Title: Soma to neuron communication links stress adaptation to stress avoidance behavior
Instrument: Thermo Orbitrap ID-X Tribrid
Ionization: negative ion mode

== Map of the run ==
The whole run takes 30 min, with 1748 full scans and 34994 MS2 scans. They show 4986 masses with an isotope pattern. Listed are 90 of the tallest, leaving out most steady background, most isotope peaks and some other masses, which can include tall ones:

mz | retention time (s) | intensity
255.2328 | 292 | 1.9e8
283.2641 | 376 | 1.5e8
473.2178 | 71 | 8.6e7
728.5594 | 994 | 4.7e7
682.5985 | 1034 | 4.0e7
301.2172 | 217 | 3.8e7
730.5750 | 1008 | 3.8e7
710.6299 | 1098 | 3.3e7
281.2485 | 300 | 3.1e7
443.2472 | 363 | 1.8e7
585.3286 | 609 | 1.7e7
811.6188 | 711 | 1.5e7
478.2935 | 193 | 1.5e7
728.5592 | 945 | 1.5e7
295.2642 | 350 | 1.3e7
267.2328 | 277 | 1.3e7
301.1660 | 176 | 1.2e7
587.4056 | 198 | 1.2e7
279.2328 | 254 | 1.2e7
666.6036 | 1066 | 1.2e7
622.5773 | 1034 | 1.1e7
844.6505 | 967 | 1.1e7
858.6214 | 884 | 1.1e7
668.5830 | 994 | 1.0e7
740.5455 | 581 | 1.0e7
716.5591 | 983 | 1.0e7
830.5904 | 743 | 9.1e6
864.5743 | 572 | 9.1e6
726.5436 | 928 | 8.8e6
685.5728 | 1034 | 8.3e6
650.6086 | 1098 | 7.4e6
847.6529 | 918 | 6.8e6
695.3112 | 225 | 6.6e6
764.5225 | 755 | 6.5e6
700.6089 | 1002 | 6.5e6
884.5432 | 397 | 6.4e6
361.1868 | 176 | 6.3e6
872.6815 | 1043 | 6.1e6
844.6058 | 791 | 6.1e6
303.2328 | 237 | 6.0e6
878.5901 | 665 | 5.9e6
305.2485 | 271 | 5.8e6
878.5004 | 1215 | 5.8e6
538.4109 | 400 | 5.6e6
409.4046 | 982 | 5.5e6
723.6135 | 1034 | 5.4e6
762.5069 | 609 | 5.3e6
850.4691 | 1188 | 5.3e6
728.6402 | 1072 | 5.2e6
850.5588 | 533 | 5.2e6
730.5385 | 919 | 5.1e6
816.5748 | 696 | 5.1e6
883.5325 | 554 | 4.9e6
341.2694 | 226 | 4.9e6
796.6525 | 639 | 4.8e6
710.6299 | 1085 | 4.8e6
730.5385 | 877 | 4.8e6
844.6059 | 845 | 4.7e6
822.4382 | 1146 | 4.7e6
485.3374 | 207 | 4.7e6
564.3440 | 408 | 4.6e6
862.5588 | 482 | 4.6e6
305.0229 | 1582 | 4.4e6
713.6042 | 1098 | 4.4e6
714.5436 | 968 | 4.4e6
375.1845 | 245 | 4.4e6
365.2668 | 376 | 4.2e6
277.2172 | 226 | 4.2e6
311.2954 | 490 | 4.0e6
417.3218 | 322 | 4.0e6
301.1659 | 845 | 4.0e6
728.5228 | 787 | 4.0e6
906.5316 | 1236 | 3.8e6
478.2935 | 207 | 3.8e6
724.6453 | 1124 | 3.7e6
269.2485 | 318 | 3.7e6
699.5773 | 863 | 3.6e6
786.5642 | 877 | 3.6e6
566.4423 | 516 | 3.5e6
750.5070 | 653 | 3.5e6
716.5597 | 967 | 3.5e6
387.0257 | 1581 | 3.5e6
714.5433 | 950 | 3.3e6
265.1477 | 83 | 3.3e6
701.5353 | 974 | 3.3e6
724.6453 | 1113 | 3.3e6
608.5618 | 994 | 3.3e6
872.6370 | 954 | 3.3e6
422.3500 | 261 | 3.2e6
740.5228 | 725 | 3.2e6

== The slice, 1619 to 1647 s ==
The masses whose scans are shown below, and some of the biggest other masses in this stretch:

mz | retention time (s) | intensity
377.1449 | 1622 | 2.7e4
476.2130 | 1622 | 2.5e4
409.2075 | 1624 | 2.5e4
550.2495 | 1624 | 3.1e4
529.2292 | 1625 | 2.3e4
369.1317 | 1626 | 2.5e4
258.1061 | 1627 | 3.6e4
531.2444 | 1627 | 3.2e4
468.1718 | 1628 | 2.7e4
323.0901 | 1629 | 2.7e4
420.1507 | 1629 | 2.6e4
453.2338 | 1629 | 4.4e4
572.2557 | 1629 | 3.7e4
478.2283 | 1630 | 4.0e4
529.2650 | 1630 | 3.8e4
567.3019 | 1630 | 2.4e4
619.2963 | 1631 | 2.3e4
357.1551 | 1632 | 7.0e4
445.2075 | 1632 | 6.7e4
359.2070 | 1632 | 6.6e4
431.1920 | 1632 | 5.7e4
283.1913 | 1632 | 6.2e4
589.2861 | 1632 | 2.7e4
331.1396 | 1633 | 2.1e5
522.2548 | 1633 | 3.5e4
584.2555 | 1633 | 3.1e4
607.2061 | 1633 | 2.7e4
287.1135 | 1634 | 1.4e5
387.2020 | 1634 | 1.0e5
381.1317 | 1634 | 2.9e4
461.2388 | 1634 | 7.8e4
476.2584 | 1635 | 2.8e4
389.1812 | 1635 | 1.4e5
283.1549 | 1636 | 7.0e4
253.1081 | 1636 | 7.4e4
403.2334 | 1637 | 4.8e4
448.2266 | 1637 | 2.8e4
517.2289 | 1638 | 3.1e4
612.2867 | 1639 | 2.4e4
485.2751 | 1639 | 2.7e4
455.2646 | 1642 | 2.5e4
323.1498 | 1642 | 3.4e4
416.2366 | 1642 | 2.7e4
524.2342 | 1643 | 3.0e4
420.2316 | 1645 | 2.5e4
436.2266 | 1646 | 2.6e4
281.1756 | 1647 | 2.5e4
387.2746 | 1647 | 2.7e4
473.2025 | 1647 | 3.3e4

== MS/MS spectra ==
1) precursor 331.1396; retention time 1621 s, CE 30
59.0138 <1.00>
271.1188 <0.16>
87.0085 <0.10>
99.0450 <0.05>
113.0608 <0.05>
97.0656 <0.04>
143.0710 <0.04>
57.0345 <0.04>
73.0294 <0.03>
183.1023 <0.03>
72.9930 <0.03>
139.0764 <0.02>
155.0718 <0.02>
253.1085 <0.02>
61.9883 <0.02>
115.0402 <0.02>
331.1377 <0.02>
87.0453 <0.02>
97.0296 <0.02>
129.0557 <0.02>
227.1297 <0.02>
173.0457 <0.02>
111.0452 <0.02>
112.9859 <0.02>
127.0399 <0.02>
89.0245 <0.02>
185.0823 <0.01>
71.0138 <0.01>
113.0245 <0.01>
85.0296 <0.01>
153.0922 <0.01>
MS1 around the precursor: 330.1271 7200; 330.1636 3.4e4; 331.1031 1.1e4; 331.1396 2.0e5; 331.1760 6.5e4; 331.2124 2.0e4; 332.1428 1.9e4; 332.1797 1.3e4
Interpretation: Composition C15H23O8-; not identified further.
Annotated peaks:
- 331.1377 = C15H23O8- (precursor)
- 271.1188 = C13H19O6- loss of C2H4O2
- 113.0608 = C6H9O2-
- 99.0450 = C5H7O2-
- 87.0085 = C3H3O3-
- 59.0138 = C2H3O2-

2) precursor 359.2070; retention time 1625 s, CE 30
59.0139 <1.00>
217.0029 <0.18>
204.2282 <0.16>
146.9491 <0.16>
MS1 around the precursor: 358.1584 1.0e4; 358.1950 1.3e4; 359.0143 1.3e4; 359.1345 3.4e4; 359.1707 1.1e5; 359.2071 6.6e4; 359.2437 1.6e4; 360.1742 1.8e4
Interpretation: Best ion formula, uncertain: C18H31O7-. The spectrum may be mixed.
Annotated peaks:
- 59.0139 = C2H3O2-

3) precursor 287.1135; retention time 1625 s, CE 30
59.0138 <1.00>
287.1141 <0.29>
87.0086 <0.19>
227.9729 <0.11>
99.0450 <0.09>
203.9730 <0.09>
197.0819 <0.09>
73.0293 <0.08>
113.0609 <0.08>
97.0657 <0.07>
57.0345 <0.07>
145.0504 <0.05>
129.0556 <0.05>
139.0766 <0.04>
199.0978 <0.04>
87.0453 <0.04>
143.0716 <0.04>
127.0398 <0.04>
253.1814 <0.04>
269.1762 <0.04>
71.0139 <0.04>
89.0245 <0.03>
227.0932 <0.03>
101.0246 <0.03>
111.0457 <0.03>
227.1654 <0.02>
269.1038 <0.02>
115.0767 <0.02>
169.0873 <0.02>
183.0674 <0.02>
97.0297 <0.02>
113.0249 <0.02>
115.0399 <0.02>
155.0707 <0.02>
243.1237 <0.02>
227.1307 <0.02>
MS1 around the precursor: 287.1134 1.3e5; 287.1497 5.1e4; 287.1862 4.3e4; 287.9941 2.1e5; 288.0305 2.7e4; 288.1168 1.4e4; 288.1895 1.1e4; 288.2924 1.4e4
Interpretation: Best ion formula, uncertain: C13H19O7-.
Annotated peaks:
- 287.1141 = C13H19O7- (precursor)
- 199.0978 = C10H15O4- loss of C3H4O3
- 197.0819 = C10H13O4- loss of C3H6O3
- 145.0504 = C6H9O4-
- 143.0716 = C7H11O3-
- 139.0766 = C8H11O2-
- 129.0556 = C6H9O3-
- 113.0609 = C6H9O2-
- 99.0450 = C5H7O2-
- 97.0657 = C6H9O-
- 87.0453 = C4H7O2-
- 87.0086 = C3H3O3-
- 73.0293 = C3H5O2-
- 59.0138 = C2H3O2-
- 57.0345 = C3H5O-

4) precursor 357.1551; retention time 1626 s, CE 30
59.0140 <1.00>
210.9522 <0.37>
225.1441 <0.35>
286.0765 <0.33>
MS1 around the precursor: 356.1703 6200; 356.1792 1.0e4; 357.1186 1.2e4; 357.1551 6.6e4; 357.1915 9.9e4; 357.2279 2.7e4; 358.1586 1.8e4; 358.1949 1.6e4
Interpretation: Best ion formula, uncertain: C17H25O8-. Much of the strong signal is not assigned to this ion. The spectrum may be mixed.

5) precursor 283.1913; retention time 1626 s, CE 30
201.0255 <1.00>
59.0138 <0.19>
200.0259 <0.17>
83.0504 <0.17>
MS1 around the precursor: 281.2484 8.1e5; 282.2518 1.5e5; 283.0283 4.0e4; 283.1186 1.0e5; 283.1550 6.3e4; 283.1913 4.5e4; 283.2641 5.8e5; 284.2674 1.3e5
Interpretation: Best ion formula, uncertain: C16H27O4-. This scan alone may not settle the call. The spectrum may be mixed.

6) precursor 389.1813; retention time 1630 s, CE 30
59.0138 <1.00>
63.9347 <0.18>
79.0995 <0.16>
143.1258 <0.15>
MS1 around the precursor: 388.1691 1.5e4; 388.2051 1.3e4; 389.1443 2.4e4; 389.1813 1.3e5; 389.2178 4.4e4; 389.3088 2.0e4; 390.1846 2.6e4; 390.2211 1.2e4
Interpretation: Best ion formula, uncertain: C18H29O9-.
Annotated peaks:
- 59.0138 = C2H3O2-

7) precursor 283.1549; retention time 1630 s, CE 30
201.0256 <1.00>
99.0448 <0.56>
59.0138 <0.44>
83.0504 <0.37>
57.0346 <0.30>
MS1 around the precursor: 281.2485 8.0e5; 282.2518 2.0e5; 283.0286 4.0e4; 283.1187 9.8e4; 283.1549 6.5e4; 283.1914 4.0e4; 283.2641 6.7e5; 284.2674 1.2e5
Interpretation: Best ion formula, uncertain: C15H23O5-. This scan alone may not settle the call. The spectrum may be mixed.
Annotated peaks:
- 99.0448 = C5H7O2-
- 83.0504 = C5H7O-
- 59.0138 = C2H3O2-
- 57.0346 = C3H5O-

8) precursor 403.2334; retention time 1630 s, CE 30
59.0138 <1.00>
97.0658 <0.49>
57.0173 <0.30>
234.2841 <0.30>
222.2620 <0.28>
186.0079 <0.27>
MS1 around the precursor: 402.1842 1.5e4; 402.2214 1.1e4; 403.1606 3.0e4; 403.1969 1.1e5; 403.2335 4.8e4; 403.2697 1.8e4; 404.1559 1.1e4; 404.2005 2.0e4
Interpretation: Best ion formula, uncertain: C20H35O8-. The spectrum may be mixed.
Annotated peaks:
- 97.0658 = C6H9O-
- 59.0138 = C2H3O2-

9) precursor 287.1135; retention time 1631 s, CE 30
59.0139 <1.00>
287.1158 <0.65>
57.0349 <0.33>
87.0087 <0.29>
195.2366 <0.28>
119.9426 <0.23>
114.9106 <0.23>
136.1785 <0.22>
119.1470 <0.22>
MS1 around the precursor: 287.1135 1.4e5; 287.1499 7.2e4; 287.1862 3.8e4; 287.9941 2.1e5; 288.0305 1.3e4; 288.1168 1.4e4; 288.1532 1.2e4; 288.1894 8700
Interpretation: Candidate ion formulas, none certain: C13H19O7- 0.69. Top candidate: [M-H]- of C13H20O7. Under C13H19O7-: assigned ions: 87.0087 C3H3O3-, 59.0139 C2H3O2-, 57.0349 C3H5O-. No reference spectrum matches.

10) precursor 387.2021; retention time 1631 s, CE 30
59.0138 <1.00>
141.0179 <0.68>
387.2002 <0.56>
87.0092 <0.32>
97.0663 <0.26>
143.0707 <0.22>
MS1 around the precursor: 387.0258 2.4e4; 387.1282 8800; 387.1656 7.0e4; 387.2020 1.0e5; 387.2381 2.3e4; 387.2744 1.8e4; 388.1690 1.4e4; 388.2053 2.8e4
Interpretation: Best ion formula, uncertain: C19H31O8-. The spectrum may be mixed.
Annotated peaks:
- 387.2002 = C19H31O8- (precursor)
- 143.0707 = C7H11O3-
- 97.0663 = C6H9O-
- 87.0092 = C3H3O3-
- 59.0138 = C2H3O2-

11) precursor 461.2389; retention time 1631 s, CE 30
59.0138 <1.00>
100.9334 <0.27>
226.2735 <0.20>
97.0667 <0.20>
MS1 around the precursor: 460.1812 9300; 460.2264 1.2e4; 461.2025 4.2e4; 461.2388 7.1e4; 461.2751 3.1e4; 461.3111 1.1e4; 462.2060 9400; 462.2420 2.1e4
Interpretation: Best ion formula, uncertain: C22H37O10-. The spectrum may be mixed.
Annotated peaks:
- 97.0667 = C6H9O-
- 59.0138 = C2H3O2-

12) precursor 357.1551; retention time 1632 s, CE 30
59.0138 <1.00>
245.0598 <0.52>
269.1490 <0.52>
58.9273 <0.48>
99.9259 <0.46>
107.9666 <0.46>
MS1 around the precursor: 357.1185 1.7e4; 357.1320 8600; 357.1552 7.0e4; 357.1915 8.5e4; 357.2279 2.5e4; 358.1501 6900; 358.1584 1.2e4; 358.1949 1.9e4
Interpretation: Best ion formula, uncertain: C17H25O8-. This scan alone may not settle the call. Much of the strong signal is not assigned to this ion. The spectrum may be mixed.

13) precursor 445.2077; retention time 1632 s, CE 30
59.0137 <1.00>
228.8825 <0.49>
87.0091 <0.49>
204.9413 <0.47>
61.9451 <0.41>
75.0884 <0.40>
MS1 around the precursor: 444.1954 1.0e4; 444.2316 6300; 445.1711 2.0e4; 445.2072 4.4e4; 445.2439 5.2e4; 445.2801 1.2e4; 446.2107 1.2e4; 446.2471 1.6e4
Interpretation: Composition C21H33O10-; not identified further. This scan alone may not settle the call. The spectrum may be mixed.

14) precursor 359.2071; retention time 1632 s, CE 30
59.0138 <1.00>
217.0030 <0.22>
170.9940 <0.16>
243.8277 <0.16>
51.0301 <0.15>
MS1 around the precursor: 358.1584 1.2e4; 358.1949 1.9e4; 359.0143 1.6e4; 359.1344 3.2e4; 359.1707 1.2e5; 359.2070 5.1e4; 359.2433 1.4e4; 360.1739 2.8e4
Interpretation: Best ion formula, uncertain: C18H31O7-. The spectrum may be mixed.
Annotated peaks:
- 59.0138 = C2H3O2-

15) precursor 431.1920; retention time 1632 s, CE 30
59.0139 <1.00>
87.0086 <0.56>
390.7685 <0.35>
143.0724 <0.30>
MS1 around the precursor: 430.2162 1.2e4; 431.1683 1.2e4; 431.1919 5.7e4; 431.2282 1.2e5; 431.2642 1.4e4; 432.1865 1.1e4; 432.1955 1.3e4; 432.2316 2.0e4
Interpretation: Best ion formula, uncertain: C20H31O10-. The spectrum may be mixed.
Annotated peaks:
- 87.0086 = C3H3O3-
- 59.0139 = C2H3O2-

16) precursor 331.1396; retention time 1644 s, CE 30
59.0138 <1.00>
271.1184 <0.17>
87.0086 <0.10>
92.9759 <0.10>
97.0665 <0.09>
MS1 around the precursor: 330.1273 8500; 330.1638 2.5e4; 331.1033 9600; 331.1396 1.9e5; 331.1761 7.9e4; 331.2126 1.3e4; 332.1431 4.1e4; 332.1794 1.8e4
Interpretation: Composition C15H23O8-; not identified further.
Annotated peaks:
- 271.1184 = C13H19O6- loss of C2H4O2
- 97.0665 = C6H9O-
- 87.0086 = C3H3O3-
- 59.0138 = C2H3O2-

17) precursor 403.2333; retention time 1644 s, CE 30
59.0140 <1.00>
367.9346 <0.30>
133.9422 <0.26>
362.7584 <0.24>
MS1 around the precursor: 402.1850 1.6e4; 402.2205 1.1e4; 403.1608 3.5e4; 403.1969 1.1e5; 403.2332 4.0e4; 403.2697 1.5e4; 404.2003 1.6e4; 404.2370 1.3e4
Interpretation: Composition C20H35O8-; not identified further.
Annotated peaks:
- 59.0140 = C2H3O2-

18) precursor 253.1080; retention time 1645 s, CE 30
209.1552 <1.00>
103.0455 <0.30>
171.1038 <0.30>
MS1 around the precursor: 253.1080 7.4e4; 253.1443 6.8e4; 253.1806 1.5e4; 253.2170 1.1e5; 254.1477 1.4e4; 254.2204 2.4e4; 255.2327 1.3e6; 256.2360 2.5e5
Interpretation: Best ion formula, uncertain: C13H17O5-. This ion alone may not settle the call. The spectrum may be mixed.

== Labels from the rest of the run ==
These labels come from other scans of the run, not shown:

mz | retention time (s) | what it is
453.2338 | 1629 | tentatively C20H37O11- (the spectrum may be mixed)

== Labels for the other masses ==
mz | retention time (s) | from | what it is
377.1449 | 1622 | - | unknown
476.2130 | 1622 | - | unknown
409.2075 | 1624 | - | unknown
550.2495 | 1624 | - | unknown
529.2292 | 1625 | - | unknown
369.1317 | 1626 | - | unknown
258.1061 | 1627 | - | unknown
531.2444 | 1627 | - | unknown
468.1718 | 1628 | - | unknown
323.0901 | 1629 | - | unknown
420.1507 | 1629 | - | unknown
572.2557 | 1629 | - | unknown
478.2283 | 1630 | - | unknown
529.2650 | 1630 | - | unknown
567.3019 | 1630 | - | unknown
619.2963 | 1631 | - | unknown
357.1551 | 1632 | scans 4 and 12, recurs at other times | tentatively C17H25O8- (the spectrum may be mixed) (perhaps background, or a peak's tail)
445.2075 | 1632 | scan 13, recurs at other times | probably C21H33O10- (the spectrum may be mixed) (perhaps background, or a peak's tail)
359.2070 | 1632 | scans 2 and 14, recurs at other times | tentatively C18H31O7- (the spectrum may be mixed) (perhaps background, or a peak's tail)
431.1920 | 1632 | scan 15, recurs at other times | tentatively C20H31O10- (the spectrum may be mixed) (perhaps background, or a peak's tail)
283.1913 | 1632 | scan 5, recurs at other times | tentatively C16H27O4- (the spectrum may be mixed) (perhaps background, or a peak's tail)
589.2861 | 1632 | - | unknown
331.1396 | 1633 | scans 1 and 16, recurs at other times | C15H23O8- (perhaps background, or a peak's tail)
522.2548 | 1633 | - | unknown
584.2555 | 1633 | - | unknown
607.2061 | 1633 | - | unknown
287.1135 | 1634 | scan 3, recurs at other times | tentatively C13H19O7- (perhaps background, or a peak's tail)
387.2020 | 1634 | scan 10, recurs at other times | tentatively C19H31O8- (the spectrum may be mixed) (perhaps background, or a peak's tail)
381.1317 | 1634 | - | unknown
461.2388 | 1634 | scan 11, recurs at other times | tentatively C22H37O10- (the spectrum may be mixed) (perhaps background, or a peak's tail)
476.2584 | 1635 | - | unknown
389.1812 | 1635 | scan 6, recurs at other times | tentatively C18H29O9- (perhaps background, or a peak's tail)
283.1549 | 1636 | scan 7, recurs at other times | tentatively C15H23O5- (the spectrum may be mixed) (perhaps background, or a peak's tail)
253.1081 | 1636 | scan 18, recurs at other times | tentatively C13H17O5- (the spectrum may be mixed) (perhaps background, or a peak's tail)
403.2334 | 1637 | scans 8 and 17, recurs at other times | tentatively C20H35O8- (the spectrum may be mixed) (perhaps background, or a peak's tail)
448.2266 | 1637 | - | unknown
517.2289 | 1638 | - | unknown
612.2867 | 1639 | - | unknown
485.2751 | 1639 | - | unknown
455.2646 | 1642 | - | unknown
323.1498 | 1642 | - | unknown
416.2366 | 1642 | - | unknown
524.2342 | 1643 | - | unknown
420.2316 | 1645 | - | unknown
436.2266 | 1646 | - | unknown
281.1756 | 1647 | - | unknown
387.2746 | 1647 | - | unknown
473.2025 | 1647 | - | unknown